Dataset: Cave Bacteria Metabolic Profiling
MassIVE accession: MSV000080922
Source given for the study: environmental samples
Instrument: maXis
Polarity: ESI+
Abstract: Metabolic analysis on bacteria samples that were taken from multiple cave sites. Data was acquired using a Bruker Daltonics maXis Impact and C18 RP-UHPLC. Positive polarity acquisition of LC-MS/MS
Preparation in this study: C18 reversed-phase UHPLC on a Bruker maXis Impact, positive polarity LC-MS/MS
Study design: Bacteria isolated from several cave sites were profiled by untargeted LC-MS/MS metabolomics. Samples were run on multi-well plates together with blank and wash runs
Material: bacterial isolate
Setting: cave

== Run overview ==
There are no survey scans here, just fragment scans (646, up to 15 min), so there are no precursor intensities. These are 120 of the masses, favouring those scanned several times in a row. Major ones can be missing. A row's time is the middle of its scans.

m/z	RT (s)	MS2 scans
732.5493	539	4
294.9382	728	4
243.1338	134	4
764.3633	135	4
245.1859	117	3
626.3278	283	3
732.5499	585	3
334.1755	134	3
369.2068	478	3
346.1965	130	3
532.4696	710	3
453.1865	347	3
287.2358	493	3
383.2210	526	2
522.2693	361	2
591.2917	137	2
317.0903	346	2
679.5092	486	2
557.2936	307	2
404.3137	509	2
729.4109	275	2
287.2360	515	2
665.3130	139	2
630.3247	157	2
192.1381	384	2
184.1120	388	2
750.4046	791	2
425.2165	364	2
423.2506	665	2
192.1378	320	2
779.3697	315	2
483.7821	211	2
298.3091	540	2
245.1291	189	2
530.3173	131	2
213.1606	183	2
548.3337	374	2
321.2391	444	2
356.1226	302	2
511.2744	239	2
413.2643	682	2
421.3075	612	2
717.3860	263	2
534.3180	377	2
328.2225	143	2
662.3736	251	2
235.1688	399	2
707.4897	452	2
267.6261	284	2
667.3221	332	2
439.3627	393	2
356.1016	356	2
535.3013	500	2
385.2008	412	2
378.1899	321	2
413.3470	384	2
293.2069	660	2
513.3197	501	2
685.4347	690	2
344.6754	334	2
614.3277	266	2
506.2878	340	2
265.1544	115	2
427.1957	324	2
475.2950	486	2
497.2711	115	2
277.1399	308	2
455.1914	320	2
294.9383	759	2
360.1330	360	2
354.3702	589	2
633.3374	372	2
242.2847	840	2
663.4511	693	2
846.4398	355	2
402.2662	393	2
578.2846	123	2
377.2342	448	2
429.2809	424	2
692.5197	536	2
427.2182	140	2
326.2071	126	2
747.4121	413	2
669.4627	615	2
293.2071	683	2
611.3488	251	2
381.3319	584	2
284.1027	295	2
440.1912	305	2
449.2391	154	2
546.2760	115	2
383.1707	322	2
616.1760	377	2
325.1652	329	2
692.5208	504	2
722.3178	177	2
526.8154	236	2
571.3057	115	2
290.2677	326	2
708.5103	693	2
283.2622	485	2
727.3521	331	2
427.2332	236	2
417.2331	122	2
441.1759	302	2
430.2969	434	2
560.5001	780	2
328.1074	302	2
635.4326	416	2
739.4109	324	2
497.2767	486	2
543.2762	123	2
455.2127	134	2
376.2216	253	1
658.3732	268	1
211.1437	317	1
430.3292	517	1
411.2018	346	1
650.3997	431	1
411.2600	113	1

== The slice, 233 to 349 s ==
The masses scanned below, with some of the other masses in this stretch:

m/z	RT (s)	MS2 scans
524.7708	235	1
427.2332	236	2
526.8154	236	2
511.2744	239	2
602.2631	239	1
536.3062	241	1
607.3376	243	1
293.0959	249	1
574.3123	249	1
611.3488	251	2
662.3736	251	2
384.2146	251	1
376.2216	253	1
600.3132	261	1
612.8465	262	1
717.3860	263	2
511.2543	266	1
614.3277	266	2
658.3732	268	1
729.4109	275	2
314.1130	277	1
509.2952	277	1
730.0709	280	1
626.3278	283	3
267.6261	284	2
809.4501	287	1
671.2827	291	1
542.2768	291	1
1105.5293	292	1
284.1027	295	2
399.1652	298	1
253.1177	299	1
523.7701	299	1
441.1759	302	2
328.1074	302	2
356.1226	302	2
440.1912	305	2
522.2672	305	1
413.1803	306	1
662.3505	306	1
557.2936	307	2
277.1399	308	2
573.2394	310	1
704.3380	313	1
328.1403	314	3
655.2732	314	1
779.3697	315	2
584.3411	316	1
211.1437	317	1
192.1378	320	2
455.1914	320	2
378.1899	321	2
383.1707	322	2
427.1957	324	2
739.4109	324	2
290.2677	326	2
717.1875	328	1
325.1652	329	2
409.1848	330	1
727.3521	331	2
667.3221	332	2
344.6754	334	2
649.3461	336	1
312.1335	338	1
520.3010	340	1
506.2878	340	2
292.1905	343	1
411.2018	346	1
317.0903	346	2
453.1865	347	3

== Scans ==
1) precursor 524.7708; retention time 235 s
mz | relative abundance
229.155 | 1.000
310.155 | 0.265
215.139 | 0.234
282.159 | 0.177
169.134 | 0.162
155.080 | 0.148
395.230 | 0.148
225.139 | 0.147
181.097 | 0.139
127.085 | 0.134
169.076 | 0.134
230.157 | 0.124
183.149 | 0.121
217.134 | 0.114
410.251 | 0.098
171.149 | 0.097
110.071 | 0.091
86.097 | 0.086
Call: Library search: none. No formula scored well. Low-mass fragments fit 86.097 C5H12N+.

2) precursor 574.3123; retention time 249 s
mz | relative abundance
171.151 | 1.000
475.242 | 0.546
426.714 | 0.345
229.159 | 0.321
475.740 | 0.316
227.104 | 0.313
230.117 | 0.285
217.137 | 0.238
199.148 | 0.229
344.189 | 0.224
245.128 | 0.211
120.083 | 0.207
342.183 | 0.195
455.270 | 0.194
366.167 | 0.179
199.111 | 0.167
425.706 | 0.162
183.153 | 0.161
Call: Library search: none. No formula scored well. Low-mass fragments fit 171.151 C9H19N2O+.

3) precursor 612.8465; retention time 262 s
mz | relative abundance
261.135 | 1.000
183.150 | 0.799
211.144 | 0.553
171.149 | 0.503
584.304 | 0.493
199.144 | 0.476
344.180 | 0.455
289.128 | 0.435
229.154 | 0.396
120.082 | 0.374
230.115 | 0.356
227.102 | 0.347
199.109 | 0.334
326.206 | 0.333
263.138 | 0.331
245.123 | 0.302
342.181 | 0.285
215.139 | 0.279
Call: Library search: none. No formula scored well.

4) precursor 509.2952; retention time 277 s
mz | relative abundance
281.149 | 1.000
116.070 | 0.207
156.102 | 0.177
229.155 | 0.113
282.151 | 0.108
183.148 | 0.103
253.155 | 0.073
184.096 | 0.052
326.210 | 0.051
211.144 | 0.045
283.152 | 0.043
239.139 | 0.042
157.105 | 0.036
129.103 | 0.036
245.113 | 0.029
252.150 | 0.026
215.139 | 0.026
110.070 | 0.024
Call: Ion C25H41N4O7+, likely [M+H]+ of C25H40N4O7; structure open. Estimated probability 0.91.
Annotated peaks:
116.070 C5H10NO2+
156.102 C8H14NO2+
183.148 C10H19N2O+
184.096 C9H14NO3+
211.144 C11H19N2O2+
229.155 C11H21N2O3+
239.139 C12H19N2O3+
253.155 C13H21N2O3+

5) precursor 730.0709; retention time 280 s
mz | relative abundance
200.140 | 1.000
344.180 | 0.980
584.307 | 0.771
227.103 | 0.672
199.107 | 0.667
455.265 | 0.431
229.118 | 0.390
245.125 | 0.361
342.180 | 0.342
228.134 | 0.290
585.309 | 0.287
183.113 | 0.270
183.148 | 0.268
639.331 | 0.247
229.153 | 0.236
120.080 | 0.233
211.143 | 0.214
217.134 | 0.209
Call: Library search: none. No formula scored well.

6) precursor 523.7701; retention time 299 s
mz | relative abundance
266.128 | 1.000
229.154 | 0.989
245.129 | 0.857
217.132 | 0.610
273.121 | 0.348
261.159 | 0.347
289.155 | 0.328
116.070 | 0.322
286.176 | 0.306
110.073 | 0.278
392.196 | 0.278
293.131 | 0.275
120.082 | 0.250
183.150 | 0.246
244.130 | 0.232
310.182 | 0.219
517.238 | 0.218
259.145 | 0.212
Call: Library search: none. No formula scored well. Low-mass fragments fit 116.070 C5H10NO2+.

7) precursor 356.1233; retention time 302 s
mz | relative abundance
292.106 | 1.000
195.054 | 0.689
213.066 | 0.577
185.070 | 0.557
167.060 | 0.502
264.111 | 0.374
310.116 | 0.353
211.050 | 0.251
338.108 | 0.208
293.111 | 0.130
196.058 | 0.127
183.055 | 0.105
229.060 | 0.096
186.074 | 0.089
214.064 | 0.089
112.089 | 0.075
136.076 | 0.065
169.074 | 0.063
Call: Ion C18H18N3O5+, likely [M+H]+ of C18H17N3O5; structure open. Estimated probability 0.92.
Annotated peaks:
136.076 C8H10NO+
167.060 C11H7N2+
169.074 C11H9N2+
183.055 C11H7N2O+
185.070 C11H9N2O+
195.054 C12H7N2O+
211.050 C12H7N2O2+
213.066 C12H9N2O2+
229.060 C12H9N2O3+
264.111 C16H14N3O+ loss of C2H4O4
292.106 C17H14N3O2+ loss of CH2O2 + H2O
310.116 C17H16N3O3+ loss of CH2O2
Candidates for C18H17N3O5 [M+H]+, with the chance of each:
CC(C)C(NC(=O)c1nc(C(=O)O)cc2c1[nH]c1ccccc12)C(=O)O (in silico) (21%)
none of these (79%)

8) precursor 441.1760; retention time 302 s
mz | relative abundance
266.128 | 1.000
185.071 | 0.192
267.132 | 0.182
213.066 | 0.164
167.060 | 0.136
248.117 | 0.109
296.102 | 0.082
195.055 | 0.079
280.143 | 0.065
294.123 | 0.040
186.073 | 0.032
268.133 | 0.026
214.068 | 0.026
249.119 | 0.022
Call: Ion C22H25N4O6+, likely [M+H]+ of C22H24N4O6; structure open. Estimated probability 0.98.
Annotated peaks:
167.060 C11H7N2+
185.071 C11H9N2O+
195.055 C12H7N2O+
213.066 C12H9N2O2+
248.117 C16H14N3+
266.128 C16H16N3O+
280.143 C17H18N3O+
294.123 C17H16N3O2+
296.102 C16H14N3O3+
Candidates for C22H24N4O6 [M+H]+, with the chance of each:
CC(C)C(NC(=O)c1cc2c(cn1)[nH]c1ccccc12)C(=O)NC(CCC(=O)O)C(=O)O (in silico) (22%)
none of these (78%)

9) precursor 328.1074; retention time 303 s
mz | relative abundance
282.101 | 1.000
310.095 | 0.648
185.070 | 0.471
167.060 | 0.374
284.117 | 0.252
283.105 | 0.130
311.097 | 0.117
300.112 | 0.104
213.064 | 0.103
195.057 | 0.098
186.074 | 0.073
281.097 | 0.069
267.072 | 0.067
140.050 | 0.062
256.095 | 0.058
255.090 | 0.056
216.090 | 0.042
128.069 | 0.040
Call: Ion C20H14N3O2+, likely [M+H]+ of C20H13N3O2; structure open. Estimated probability 0.83.
Annotated peaks:
140.050 C10H6N+
167.060 C11H7N2+
185.070 C11H9N2O+
195.057 C12H7N2O+
213.064 C12H9N2O2+
255.090 C18H11N2+ loss of C2H3NO2
282.101 C19H12N3+ loss of CH2O2
284.117 C19H14N3+ loss of CO2
300.112 C19H14N3O+ loss of CO
310.095 C20H12N3O+ loss of H2O
Candidates for C20H13N3O2 [M+H]+, with the chance of each:
1-(1H-indol-3-yl)-9H-pyrido[3,4-b]indole-3-carboxylic acid, O=C(O)c1cc2c([nH]c3ccccc32)c(-c2c[nH]c3ccccc23)n1 (45%)
Bisindolylmaleimide, O=C1N=C(O)C(c2c[nH]c3ccccc23)=C1c1c[nH]c2ccccc12 (3%)
none of these (52%)

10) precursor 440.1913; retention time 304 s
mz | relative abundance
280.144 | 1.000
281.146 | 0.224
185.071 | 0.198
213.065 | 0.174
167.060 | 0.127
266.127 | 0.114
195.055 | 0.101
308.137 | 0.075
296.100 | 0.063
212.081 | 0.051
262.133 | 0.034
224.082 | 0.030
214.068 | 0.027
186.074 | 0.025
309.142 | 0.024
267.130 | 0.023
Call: Ion C22H26N5O5+, likely [M+H]+ of C22H25N5O5; structure open. Estimated probability 0.79.
Annotated peaks:
167.060 C11H7N2+
185.071 C11H9N2O+
195.055 C12H7N2O+
212.081 C12H10N3O+
213.065 C12H9N2O2+
Candidates for C22H25N5O5 [M+H]+, with the chance of each:
CC(C)CC(NC(=O)c1cc2c(cn1)[nH]c1ccccc12)C(=O)NC(CC(N)=O)C(=O)O (in silico) (18%)
none of these (82%)

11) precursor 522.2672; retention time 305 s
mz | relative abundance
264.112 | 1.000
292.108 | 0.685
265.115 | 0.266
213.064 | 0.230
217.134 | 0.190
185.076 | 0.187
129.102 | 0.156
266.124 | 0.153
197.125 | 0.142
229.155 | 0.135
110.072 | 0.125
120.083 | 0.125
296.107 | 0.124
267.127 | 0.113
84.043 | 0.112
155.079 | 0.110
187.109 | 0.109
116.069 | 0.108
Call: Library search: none. No formula scored well. Low-mass fragments fit 116.069 C5H10NO2+.

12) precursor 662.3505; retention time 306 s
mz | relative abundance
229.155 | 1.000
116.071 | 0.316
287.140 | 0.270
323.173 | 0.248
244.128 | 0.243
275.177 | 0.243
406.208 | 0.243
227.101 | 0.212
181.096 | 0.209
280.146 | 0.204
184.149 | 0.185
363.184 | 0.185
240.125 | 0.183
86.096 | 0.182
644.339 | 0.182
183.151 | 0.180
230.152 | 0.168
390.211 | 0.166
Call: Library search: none. No formula scored well. Losses from the precursor: H2O to 644.339. Low-mass fragments fit 116.071 C5H10NO2+, 86.096 C5H12N+. Often a marker: 86.096 (leucine or isoleucine immonium); isomers are possible.

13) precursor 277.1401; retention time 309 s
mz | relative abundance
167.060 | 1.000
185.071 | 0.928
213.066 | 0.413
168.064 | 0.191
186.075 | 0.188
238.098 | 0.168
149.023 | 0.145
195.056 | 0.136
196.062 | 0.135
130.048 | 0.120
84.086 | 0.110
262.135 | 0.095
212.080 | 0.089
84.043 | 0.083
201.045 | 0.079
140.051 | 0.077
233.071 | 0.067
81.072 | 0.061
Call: Ion formula probably C14H22NaO4+. Another ion of the same compound would help confirm this. Some main peaks are unassigned, so the spectrum may be mixed.

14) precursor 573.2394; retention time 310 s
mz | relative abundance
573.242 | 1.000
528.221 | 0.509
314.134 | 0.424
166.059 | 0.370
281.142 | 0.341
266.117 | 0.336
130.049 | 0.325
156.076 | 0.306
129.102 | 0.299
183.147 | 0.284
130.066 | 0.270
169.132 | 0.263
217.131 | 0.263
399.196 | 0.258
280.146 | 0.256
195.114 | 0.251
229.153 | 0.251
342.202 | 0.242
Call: Ion C28H34N6NaO6+, likely [M+Na]+ of C28H34N6O6; structure open. Another ion of the same compound would help confirm this. Estimated probability 0.87.
Annotated peaks:
129.102 C6H13N2O+
130.049 C5H8NO3+
130.066 C9H8N+
183.147 C8H20N2NaO+
280.146 C17H18N3O+
528.221 C27H31N5NaO5+ loss of CH3NO
573.242 C28H34N6NaO6+ (precursor)

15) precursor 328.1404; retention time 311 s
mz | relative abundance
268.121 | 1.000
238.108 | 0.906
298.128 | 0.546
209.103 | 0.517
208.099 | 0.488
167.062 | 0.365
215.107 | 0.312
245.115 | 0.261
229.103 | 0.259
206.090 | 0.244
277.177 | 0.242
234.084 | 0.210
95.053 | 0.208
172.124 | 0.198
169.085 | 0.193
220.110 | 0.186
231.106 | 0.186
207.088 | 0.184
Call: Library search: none. No formula scored well. Losses from the precursor: CH2O to 298.128, C2H4O2 to 268.121.

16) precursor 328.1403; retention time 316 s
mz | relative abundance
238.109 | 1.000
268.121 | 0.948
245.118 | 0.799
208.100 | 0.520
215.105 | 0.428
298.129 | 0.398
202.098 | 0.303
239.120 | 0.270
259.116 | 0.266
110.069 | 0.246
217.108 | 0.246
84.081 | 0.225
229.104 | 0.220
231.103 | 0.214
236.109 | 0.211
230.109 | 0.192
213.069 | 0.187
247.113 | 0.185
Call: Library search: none. No formula scored well. Losses from the precursor: CH2O to 298.129, C2H4O2 to 268.121. Low-mass fragments fit 84.081 C5H10N+. Often a marker: 84.081 (lysine or pipecolate immonium); isomers are possible.

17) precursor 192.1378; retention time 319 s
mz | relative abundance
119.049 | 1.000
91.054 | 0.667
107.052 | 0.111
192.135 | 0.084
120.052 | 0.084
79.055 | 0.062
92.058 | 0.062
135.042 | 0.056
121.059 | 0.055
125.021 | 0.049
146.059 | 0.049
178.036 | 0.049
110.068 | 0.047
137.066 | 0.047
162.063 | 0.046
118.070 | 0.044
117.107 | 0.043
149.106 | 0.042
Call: Composition C12H18NO+; not identified further. A better scan would help confirm this. Estimated probability 0.98.
Annotated peaks:
79.055 C6H7+
91.054 C7H7+
119.049 C8H7O+ loss of C4H11N

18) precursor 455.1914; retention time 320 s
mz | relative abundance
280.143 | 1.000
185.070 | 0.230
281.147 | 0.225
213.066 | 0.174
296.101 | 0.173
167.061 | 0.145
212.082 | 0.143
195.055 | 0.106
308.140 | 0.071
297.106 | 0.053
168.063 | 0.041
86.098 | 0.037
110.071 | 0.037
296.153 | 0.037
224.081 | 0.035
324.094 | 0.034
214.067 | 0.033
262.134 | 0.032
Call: Ion formula probably C23H27N4O6+. Estimated probability 0.53.
Annotated peaks:
167.061 C11H7N2+
185.070 C11H9N2O+
195.055 C12H7N2O+
212.082 C12H10N3O+
213.066 C12H9N2O2+
280.143 C17H18N3O+
296.101 C16H14N3O3+
308.140 C18H18N3O2+

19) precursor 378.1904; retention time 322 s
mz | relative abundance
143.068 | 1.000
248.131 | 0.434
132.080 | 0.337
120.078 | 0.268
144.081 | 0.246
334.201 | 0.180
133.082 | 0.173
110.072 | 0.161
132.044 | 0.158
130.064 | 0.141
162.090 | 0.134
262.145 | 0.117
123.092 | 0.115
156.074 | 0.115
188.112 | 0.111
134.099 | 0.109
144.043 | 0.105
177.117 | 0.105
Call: Ion formula probably C20H28NO6+. Estimated probability 0.58.
Annotated peaks:
130.064 C9H8N+
132.044 C8H6NO+
132.080 C9H10N+
144.043 C9H6NO+
144.081 C10H10N+
162.090 C10H12NO+
248.131 C14H18NO3+
262.145 C15H20NO3+
334.201 C19H28NO4+ loss of CO2
Candidates for C20H27NO6 [M+H]+, with the chance of each:
C=C(C)C(=O)OCC(O)CN(CC(O)COC(=O)C(=C)C)c1ccccc1 (38%)
none of these (62%)

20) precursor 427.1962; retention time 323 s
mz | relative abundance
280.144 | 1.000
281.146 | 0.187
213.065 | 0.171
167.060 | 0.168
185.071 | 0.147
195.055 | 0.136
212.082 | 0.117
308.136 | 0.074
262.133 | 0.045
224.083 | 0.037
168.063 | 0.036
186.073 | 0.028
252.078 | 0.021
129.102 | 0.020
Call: [M+H]+ of C22H26N4O5; a weak lead is CCC(C)C(NC(=O)c1cc2c(cn1)[nH]c1ccccc12)C(=O)NC(C(=O)O)C(C)O or something close to it. Estimated probability 0.50.
Annotated peaks:
167.060 C11H7N2+
185.071 C11H9N2O+
195.055 C12H7N2O+
212.082 C12H10N3O+
213.065 C12H9N2O2+
262.133 C17H16N3+
280.144 C17H18N3O+

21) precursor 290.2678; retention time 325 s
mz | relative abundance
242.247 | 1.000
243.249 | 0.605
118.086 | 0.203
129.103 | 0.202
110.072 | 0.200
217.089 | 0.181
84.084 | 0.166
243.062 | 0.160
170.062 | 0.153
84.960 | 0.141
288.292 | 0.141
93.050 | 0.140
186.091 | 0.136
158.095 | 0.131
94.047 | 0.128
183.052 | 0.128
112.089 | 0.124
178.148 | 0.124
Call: Ion formula probably C16H36NO3+. A better scan would help confirm this. Some main peaks are unassigned, so the spectrum may be mixed.

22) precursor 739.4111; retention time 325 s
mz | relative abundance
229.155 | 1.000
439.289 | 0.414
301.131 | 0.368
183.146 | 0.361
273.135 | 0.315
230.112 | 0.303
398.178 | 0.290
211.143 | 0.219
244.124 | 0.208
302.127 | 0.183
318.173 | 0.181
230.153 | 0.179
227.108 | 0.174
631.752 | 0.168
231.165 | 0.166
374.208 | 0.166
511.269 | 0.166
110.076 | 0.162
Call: Ion C37H55N8O8+, likely [M+H]+ of C37H54N8O8; structure open. A better scan would help confirm this. Estimated probability 0.78.
Annotated peaks:
229.155 C11H21N2O3+
230.153 C15H20NO+
244.124 C5H18N5O6+

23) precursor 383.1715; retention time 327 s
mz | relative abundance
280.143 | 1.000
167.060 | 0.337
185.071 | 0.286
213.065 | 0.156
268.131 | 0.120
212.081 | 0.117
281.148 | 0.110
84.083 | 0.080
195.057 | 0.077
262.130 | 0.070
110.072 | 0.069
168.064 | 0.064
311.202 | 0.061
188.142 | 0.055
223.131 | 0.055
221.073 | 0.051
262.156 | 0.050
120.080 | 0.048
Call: Ion formula probably C20H23N4O4+. Estimated probability 0.67.
Annotated peaks:
84.083 C5H10N+
110.072 C5H8N3+
120.080 C8H10N+
167.060 C11H7N2+
185.071 C11H9N2O+
195.057 C12H7N2O+
212.081 C12H10N3O+
213.065 C12H9N2O2+
221.073 C14H9N2O+
262.156 C14H20N3O2+
280.143 C17H18N3O+

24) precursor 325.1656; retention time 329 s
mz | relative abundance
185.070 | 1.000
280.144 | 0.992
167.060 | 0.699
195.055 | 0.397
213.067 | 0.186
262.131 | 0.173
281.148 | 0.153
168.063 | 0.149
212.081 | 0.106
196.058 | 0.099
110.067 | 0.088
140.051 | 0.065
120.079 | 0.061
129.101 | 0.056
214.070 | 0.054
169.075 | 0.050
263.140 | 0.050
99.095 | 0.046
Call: Ion C18H21N4O2+, likely [M+H]+ of C18H20N4O2; structure open. Estimated probability 0.82.
Annotated peaks:
120.079 C8H10N+
129.101 C6H13N2O+
140.051 C10H6N+
167.060 C11H7N2+
169.075 C11H9N2+
185.070 C11H9N2O+
195.055 C12H7N2O+
212.081 C12H10N3O+
213.067 C12H9N2O2+
262.131 C17H16N3+ loss of CH5NO2
280.144 C17H18N3O+ loss of CH3NO

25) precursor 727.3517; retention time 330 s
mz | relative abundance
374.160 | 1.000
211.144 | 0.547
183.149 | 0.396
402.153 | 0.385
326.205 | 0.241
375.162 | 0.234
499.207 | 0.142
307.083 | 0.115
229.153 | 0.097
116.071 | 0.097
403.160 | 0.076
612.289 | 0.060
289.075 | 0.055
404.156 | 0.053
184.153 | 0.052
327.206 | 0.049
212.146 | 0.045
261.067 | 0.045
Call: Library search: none. No formula scored well. Low-mass fragments fit 116.071 C5H10NO2+.

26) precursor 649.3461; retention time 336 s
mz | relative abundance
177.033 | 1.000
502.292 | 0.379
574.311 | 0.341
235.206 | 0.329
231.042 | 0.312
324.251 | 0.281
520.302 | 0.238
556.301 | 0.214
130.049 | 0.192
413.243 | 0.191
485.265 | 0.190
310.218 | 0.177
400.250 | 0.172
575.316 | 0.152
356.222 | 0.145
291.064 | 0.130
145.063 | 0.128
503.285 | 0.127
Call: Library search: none. No formula scored well. Losses from the precursor: C2H5NO2 to 574.311, C5H7NO3 to 520.302, C6H10O4 to 503.285.

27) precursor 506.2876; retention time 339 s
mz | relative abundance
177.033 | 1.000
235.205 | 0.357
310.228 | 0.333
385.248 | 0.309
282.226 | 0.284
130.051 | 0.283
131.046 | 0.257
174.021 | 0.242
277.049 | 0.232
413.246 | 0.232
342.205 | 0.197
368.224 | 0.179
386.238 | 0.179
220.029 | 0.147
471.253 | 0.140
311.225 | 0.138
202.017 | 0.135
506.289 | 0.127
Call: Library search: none. Candidate ion formulas, none certain: C26H40N3O7+, score 0.15. Losses from the precursor: H2O + NH3 to 471.253.

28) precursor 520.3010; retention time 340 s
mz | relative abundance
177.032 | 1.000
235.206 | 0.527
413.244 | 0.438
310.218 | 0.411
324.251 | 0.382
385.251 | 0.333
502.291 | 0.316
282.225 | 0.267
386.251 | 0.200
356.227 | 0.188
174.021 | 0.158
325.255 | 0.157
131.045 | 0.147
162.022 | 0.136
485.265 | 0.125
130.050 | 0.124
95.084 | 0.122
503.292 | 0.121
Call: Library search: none. Candidate ion formulas, none certain: C27H42N3O7+, score 0.21. Losses from the precursor: H2O to 502.291, H2O + NH3 to 485.265.

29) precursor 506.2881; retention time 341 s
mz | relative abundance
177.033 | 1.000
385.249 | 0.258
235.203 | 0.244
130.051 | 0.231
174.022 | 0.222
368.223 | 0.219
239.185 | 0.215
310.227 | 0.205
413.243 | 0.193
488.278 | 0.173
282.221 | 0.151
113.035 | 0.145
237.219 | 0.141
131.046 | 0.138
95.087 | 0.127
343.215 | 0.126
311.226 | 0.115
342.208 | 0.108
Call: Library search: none. No formula scored well. Losses from the precursor: H2O to 488.278. Low-mass fragments fit 95.087 C7H11+.

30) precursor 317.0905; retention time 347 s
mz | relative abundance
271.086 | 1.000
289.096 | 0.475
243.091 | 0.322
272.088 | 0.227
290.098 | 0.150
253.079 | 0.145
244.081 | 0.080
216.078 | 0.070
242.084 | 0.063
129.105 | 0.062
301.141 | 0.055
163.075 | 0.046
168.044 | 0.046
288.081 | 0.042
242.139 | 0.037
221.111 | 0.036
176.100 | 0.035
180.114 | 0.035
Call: Ion C19H13N2O3+, likely [M+H]+ of C19H12N2O3; structure open. Estimated probability 0.91.
Annotated peaks:
168.044 C11H6NO+
243.091 C17H11N2+ loss of C2H2O3
271.086 C18H11N2O+ loss of CH2O2
289.096 C18H13N2O2+ loss of CO
Candidates for C19H12N2O3 [M+H]+, with the chance of each:
1-benzoyl-9H-pyrido[3,4-b]indole-3-carboxylic acid, O=C(O)c1cc2c([nH]c3ccccc32)c(C(=O)c2ccccc2)n1 (16%)
none of these (84%)

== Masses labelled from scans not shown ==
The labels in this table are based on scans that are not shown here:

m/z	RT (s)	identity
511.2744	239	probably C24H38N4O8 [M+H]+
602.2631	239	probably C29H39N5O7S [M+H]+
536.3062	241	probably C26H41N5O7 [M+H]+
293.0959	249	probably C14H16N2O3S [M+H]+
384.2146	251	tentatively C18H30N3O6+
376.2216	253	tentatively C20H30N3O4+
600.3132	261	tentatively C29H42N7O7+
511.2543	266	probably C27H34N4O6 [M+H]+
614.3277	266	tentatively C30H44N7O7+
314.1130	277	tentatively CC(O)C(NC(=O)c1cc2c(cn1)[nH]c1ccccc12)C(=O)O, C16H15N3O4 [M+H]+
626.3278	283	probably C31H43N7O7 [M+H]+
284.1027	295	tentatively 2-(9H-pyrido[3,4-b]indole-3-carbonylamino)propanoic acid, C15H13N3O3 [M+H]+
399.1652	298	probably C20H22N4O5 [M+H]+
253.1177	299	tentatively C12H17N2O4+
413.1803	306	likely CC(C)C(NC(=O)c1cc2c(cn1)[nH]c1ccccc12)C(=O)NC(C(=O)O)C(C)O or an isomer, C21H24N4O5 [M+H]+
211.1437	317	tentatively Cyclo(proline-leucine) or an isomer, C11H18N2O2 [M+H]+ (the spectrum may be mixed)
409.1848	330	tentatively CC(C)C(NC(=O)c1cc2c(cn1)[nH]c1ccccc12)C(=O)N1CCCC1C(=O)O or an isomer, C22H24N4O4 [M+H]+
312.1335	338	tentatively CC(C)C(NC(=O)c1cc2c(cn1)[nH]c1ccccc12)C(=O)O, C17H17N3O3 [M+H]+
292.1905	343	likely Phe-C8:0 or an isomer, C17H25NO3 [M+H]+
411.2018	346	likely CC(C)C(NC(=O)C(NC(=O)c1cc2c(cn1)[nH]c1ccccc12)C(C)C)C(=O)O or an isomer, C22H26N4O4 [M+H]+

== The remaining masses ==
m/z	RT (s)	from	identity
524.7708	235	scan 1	unlabelled
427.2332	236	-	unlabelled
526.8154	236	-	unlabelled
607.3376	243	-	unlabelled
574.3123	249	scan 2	unlabelled
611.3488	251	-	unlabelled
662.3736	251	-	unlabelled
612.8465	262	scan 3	unlabelled
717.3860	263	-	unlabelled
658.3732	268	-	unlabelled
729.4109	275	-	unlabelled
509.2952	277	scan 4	probably C25H40N4O7 [M+H]+
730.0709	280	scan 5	unlabelled
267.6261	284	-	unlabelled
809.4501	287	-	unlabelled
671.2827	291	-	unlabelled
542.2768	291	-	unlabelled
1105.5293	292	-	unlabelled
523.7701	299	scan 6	unlabelled
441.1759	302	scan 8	probably C22H24N4O6 [M+H]+
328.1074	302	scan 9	probably C20H13N3O2 [M+H]+
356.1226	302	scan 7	probably C18H17N3O5 [M+H]+
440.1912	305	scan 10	probably C22H25N5O5 [M+H]+
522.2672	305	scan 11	unlabelled
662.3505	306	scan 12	unlabelled
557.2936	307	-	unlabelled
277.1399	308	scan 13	tentatively C14H22NaO4+ (the spectrum may be mixed)
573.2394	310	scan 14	probably C28H34N6O6 [M+Na]+
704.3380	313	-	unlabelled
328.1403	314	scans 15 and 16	unlabelled
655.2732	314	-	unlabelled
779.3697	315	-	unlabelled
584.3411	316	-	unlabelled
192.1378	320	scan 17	probably C12H18NO+
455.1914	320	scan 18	tentatively C23H27N4O6+
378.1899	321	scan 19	tentatively C20H28NO6+
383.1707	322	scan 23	tentatively C20H23N4O4+
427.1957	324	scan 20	tentatively CCC(C)C(NC(=O)c1cc2c(cn1)[nH]c1ccccc12)C(=O)NC(C(=O)O)C(C)O or an isomer, C22H26N4O5 [M+H]+
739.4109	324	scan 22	probably C37H54N8O8 [M+H]+
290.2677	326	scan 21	tentatively C16H36NO3+ (the spectrum may be mixed)
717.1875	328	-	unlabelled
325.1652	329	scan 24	probably C18H20N4O2 [M+H]+
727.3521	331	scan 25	unlabelled
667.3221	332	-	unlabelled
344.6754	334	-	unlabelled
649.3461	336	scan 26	unlabelled
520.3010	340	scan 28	unlabelled
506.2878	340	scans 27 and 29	unlabelled
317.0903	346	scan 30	probably C19H12N2O3 [M+H]+
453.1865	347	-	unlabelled